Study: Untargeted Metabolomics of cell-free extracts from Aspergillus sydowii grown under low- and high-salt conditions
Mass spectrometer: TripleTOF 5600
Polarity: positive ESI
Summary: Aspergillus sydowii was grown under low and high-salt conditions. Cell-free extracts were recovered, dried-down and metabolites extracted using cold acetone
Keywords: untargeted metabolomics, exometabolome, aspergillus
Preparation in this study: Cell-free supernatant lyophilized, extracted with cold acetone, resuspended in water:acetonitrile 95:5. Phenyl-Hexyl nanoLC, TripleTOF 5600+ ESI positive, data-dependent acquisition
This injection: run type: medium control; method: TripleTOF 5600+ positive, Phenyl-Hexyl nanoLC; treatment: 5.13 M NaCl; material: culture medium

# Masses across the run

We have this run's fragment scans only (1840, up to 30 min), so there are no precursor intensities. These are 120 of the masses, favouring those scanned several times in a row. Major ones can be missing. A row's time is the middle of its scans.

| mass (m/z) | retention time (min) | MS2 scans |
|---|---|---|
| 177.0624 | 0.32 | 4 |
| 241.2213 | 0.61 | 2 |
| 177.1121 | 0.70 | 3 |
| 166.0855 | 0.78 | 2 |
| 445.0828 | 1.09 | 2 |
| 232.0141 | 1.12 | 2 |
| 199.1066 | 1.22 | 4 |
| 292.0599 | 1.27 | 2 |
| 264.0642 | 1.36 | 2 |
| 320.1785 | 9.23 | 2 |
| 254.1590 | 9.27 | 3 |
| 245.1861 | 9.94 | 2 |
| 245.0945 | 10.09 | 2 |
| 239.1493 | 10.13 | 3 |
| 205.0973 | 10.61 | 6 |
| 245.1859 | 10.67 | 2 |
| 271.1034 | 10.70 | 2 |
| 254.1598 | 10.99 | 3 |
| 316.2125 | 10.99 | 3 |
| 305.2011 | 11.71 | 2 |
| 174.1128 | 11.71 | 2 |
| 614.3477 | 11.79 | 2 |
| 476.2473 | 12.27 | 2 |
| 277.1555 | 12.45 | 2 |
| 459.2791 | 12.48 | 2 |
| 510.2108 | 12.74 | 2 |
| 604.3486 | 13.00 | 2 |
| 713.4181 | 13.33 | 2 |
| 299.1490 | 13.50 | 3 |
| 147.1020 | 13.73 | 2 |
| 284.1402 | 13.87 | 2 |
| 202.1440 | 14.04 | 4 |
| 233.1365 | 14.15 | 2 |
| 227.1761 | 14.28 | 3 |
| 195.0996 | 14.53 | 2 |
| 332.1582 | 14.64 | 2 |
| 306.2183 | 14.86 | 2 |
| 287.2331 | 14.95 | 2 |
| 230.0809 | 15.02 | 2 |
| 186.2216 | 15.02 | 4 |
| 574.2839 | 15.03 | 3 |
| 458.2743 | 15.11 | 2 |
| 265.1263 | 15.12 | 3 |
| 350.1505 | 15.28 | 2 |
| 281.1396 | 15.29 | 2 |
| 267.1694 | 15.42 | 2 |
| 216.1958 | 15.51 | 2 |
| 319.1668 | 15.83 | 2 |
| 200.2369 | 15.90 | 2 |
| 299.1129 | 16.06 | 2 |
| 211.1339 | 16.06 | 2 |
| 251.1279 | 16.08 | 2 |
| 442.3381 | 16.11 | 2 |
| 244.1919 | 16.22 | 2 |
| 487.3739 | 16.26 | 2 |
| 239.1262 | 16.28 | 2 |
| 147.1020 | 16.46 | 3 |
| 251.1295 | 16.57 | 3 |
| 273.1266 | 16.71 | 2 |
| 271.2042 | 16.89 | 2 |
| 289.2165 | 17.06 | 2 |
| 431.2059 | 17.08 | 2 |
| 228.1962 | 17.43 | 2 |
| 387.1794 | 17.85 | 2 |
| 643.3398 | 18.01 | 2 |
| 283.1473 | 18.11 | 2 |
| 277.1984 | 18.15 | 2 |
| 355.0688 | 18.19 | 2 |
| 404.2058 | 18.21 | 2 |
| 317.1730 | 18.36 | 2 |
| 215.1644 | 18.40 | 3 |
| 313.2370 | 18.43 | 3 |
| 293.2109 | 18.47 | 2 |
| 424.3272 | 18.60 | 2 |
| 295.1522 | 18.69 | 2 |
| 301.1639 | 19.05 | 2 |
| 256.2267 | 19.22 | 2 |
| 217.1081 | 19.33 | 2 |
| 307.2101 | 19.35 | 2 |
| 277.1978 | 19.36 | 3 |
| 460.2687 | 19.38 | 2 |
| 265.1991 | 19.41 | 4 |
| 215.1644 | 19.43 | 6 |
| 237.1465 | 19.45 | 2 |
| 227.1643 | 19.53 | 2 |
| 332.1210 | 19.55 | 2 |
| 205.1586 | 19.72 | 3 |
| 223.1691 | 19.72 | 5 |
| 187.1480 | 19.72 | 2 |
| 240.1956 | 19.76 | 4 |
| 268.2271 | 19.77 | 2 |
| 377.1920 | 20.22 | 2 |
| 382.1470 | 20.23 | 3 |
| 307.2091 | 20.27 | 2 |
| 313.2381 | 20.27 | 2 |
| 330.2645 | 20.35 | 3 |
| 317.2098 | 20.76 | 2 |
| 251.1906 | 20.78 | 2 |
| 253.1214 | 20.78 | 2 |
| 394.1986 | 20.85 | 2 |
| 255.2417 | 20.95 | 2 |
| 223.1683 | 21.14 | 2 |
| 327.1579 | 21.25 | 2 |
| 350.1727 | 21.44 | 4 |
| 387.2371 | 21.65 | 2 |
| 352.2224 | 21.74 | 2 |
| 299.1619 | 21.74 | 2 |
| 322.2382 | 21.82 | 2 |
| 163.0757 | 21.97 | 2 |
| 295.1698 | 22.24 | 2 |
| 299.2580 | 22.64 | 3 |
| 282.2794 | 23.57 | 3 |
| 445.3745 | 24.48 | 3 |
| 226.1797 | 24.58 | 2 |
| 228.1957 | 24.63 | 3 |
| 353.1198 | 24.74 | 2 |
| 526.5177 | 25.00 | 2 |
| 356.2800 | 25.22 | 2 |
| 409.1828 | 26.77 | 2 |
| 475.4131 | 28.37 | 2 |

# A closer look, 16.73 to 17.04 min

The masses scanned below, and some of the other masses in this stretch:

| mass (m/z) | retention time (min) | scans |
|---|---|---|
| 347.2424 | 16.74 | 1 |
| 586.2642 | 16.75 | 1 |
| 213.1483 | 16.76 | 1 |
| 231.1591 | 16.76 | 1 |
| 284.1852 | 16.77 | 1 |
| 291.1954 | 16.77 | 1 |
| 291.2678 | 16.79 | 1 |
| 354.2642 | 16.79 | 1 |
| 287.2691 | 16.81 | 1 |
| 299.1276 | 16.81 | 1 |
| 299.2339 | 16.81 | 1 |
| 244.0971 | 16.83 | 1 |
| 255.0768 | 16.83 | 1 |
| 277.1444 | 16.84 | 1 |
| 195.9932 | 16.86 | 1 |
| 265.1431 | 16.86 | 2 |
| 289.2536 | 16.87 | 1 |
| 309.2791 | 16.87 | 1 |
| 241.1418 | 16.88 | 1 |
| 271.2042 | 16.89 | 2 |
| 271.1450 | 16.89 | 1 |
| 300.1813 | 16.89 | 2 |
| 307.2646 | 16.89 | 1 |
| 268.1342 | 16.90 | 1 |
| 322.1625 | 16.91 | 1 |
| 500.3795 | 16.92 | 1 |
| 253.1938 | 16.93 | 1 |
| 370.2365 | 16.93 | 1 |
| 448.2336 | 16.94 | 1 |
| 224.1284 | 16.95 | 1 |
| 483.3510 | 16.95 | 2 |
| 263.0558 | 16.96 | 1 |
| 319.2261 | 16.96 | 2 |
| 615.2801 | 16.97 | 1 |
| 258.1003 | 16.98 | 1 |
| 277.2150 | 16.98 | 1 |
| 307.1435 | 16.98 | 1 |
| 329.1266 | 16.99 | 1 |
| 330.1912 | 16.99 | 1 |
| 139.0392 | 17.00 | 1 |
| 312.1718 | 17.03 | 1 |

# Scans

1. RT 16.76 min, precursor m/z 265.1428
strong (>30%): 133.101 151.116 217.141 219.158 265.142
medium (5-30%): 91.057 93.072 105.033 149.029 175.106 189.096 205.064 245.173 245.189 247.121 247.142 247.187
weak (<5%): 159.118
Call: Ion formula C15H21O4+; adduct and structure open. A better scan would help confirm this. Some main peaks are unassigned, so the spectrum may be mixed.

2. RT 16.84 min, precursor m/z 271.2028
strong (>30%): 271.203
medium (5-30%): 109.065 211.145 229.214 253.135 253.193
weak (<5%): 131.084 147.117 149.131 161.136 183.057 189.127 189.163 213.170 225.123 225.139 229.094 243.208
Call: Precursor loses H2O to 253.193, CO to 243.208.

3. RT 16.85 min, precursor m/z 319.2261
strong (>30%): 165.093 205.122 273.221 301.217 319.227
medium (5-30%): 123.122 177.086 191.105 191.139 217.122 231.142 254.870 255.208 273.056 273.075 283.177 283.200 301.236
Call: Likely formula C20H30O3 ([M+H]+, ion C20H31O3+).

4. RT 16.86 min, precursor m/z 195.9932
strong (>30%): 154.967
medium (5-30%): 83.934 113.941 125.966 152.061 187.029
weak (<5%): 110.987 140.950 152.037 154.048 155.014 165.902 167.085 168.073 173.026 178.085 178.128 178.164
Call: Likely inorganic or metal-containing ion.

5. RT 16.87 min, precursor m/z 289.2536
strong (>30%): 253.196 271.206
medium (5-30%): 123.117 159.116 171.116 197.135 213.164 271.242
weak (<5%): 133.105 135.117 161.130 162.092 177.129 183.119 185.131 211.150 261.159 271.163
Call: Best ion formula, uncertain: C20H33O+. A better scan would help confirm this. Some main peaks are unassigned, so the spectrum may be mixed.

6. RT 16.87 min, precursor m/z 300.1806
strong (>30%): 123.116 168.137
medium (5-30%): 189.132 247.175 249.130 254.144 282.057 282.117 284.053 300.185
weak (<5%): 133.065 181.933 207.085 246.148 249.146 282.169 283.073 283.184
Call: Best ion formula, uncertain: C15H26NO5+. A better scan would help confirm this.
Peak assignments:
m/z 123.116 C9H15+
m/z 168.137 C10H18NO+
m/z 300.185 precursor

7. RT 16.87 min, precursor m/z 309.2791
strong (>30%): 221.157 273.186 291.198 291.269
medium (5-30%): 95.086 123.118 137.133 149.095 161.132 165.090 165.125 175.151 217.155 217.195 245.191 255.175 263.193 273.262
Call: Precursor loses H2O to 291.269. By mass alone: 137.133 C10H17+, 123.118 C9H15+.

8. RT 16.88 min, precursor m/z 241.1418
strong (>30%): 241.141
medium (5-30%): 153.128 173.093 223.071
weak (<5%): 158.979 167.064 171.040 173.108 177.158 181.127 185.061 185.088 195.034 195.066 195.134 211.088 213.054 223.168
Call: Ion formula C11H22NaO4+; adduct and structure open. Another ion of the same compound would help confirm this.

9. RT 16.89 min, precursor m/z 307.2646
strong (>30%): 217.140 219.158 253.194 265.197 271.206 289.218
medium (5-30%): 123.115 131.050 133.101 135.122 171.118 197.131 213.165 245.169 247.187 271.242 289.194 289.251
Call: Best ion formula, uncertain: C20H35O2+. A better scan would help confirm this. Some main peaks are unassigned, so the spectrum may be mixed.

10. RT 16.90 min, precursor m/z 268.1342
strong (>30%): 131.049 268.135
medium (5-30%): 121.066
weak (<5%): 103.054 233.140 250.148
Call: Ion formula C17H18NO2+; adduct and structure open. Likely class: Cinnamic acids and derivatives.
Peak assignments:
m/z 121.066 C8H9O+
m/z 131.049 C9H7O+
m/z 268.135 precursor

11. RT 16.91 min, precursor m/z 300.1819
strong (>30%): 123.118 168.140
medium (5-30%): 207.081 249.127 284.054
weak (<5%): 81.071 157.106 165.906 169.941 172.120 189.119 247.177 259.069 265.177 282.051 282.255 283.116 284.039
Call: Best ion formula, uncertain: C15H26NO5+. A better scan would help confirm this.
Peak assignments:
m/z 123.118 C9H15+
m/z 168.140 C10H18NO+

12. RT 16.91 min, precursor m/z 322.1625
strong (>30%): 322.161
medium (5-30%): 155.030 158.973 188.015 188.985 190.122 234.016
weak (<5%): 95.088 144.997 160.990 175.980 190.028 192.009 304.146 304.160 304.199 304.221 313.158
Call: Best ion formula, uncertain: C15H25NNaO5+. Another ion of the same compound would help confirm this.

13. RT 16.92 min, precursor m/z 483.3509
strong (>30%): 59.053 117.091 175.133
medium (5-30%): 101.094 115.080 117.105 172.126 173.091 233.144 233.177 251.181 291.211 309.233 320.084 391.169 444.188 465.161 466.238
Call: [M+H]+ of C24H50O9, probably PPG (8), CC(O)COC(C)COC(C)COC(C)COC(C)COC(C)COC(C)COC(C)CO.
Peak assignments:
m/z 117.091 C6H13O2+
m/z 175.133 C9H19O3+
m/z 233.177 C12H25O4+
m/z 251.181 C19H23+
Candidates for C24H50O9 [M+H]+, with the chance of each:
77% PPG (8), CC(O)COC(C)COC(C)COC(C)COC(C)COC(C)COC(C)COC(C)CO
23% other

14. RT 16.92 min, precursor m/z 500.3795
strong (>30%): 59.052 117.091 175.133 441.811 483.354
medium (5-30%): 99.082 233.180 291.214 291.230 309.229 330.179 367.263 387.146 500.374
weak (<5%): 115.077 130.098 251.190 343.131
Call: Elutes with scan 13, and together they fit one molecule, C24H50O9, as [M+H]+ there and [M+NH4]+ here. That would make the ion C24H54NO9+.
Peak assignments:
m/z 99.082 C6H11O+
m/z 117.091 C6H13O2+
m/z 175.133 C9H19O3+
m/z 309.229 C15H33O6+
m/z 330.179 C12H28NO9+
m/z 483.354 C24H51O9+ (NH3 lost)

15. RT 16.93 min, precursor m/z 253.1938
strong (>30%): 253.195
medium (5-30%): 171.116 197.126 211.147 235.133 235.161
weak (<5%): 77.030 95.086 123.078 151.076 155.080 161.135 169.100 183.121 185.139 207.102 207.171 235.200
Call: Best ion formula, uncertain: C19H25+. Another ion of the same compound would help confirm this.

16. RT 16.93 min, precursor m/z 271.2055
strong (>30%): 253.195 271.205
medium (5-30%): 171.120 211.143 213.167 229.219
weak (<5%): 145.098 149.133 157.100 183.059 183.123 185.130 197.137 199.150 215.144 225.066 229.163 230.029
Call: Likely formula C19H26O ([M+H]+, ion C19H27O+).
Peak assignments:
m/z 149.133 C11H17+
m/z 199.150 C15H19+ (C4H8O lost)
m/z 215.144 C15H19O+ (C4H8 lost)
m/z 253.195 C19H25+ (H2O lost)
m/z 271.205 precursor
Candidates for C19H26O [M+H]+, with the chance of each:
9% Androsta-3,5-dien-17-one, CC12CCC3C(CC=C4C=CCCC43C)C1CCC2=O
4% CC1=CC2=CCC3C(CCC4(C)C(=O)CCC34)C2CC1
87% other

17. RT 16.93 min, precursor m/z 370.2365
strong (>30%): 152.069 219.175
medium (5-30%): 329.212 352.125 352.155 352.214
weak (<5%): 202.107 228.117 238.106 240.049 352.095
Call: Tentative formulas, best first: C23H32NO3+, score 0.56. The first would be C23H31NO3 as [M+H]+. If C23H32NO3+: peaks explained: 329.212 C21H29O3+, 219.175 C15H23O+, 152.069 C8H10NO2+.

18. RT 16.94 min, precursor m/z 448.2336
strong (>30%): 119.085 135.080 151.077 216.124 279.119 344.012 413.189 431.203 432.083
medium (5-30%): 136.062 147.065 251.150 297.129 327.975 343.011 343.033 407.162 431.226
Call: Best ion formula, uncertain: C24H34NO7+. A better scan would help confirm this.

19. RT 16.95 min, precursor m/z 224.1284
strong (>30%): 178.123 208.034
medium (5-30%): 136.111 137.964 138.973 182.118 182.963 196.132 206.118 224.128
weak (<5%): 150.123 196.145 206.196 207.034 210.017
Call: Best ion formula, uncertain: C12H18NO3+. A better scan would help confirm this.

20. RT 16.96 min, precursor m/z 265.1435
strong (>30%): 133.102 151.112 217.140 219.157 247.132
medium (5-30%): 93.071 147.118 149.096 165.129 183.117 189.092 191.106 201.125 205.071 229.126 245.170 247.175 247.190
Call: Likely formula C15H20O4 ([M+H]+, ion C15H21O4+).
Peak assignments:
m/z 93.071 C7H9+
m/z 133.102 C10H13+
m/z 147.118 C11H15+
m/z 149.096 C10H13O+
m/z 151.112 C10H15O+
m/z 165.129 C11H17O+
m/z 183.117 C14H15+
m/z 189.092 C12H13O2+ (C3H8O2 lost)
m/z 191.106 C12H15O2+ (C3H6O2 lost)
m/z 247.132 C15H19O3+ (H2O lost)

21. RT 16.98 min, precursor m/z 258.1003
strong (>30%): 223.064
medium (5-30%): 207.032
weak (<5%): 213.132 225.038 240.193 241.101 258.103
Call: Likely siloxane background ion.

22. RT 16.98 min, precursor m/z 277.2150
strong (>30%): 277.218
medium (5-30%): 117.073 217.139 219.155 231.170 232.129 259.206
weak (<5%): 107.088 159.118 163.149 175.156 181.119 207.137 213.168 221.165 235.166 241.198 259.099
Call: Ion formula C18H29O2+; adduct and structure open. A better scan would help confirm this.

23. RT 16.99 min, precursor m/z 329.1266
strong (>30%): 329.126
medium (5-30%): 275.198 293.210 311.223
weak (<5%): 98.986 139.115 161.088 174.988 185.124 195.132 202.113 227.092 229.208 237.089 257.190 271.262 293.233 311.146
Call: Best ion formula, uncertain: C19H18N2NaO2+. Another ion of the same compound would help confirm this.

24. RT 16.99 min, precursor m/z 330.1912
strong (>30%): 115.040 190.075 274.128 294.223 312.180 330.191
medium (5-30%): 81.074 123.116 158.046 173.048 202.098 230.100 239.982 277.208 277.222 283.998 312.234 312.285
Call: Precursor loses H2O to 312.180, C4H8 to 274.128.

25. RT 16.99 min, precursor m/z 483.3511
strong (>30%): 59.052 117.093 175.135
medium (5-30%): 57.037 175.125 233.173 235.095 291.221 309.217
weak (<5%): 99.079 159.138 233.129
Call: Best ion formula, uncertain: C24H51O9+. A better scan would help confirm this.

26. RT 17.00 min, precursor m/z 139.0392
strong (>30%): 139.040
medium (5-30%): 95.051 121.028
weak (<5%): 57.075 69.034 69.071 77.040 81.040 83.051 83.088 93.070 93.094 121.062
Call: Likely formula C7H6O3 ([M+H]+, ion C7H7O3+). A better scan would help confirm this.
Peak assignments:
m/z 69.034 C4H5O+ (C3H2O2 lost)
m/z 83.051 C5H7O+ (C2O2 lost)
m/z 95.051 C6H7O+ (CO2 lost)
m/z 121.028 C7H5O2+ (H2O lost)
m/z 139.040 precursor

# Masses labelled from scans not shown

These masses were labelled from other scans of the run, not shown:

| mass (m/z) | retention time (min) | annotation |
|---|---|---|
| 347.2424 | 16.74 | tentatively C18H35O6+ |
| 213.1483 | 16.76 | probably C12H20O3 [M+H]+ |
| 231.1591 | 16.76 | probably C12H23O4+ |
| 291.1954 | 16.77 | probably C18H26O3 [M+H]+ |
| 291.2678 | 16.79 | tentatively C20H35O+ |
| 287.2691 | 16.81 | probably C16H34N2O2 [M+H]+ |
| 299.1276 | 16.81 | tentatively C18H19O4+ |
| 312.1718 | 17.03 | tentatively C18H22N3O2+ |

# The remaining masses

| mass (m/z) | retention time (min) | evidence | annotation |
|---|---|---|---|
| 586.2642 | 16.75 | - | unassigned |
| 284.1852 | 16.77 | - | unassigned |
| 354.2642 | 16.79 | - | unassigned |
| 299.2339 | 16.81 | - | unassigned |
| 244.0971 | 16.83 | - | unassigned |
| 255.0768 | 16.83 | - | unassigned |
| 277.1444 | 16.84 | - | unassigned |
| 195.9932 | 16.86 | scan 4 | probably an inorganic or metal-containing ion |
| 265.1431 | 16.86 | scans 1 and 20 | probably C15H20O4 [M+H]+ |
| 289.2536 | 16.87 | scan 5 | tentatively C20H33O+ (the spectrum may be mixed) |
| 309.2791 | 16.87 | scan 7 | unassigned |
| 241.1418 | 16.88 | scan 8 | probably C11H22NaO4+ |
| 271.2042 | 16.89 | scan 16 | probably C19H26O [M+H]+ |
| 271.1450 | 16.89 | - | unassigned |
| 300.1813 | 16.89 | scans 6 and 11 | tentatively C15H26NO5+ |
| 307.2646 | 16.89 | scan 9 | tentatively C20H35O2+ (the spectrum may be mixed) |
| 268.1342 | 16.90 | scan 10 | C17H18NO2+ |
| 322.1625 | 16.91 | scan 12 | tentatively C15H25NNaO5+ |
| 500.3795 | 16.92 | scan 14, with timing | probably [M+NH4]+ of the molecule that gives 483.3510 (likely PPG (8)), usually a lab contaminant |
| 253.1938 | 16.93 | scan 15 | tentatively C19H25+ |
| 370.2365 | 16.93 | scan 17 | unassigned |
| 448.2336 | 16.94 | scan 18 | tentatively C24H34NO7+ |
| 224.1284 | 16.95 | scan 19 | tentatively C12H18NO3+ |
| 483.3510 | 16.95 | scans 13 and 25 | likely PPG (8), C24H50O9 [M+H]+, usually a lab contaminant |
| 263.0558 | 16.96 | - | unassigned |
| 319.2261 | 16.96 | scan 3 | probably C20H30O3 [M+H]+ |
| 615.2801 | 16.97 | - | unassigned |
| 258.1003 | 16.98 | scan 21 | probably a siloxane background ion |
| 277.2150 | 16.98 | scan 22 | probably C18H29O2+ |
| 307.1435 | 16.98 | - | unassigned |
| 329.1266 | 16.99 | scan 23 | tentatively C19H18N2NaO2+ |
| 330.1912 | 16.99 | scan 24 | unassigned |
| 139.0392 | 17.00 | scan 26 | probably C7H6O3 [M+H]+ |

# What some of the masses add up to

- At 16.95 min, 2 masses probably come from one molecule, likely PPG (8) (C24H50O9), usually a lab contaminant: 483.3510 [M+H]+ and 500.3795 [M+NH4]+.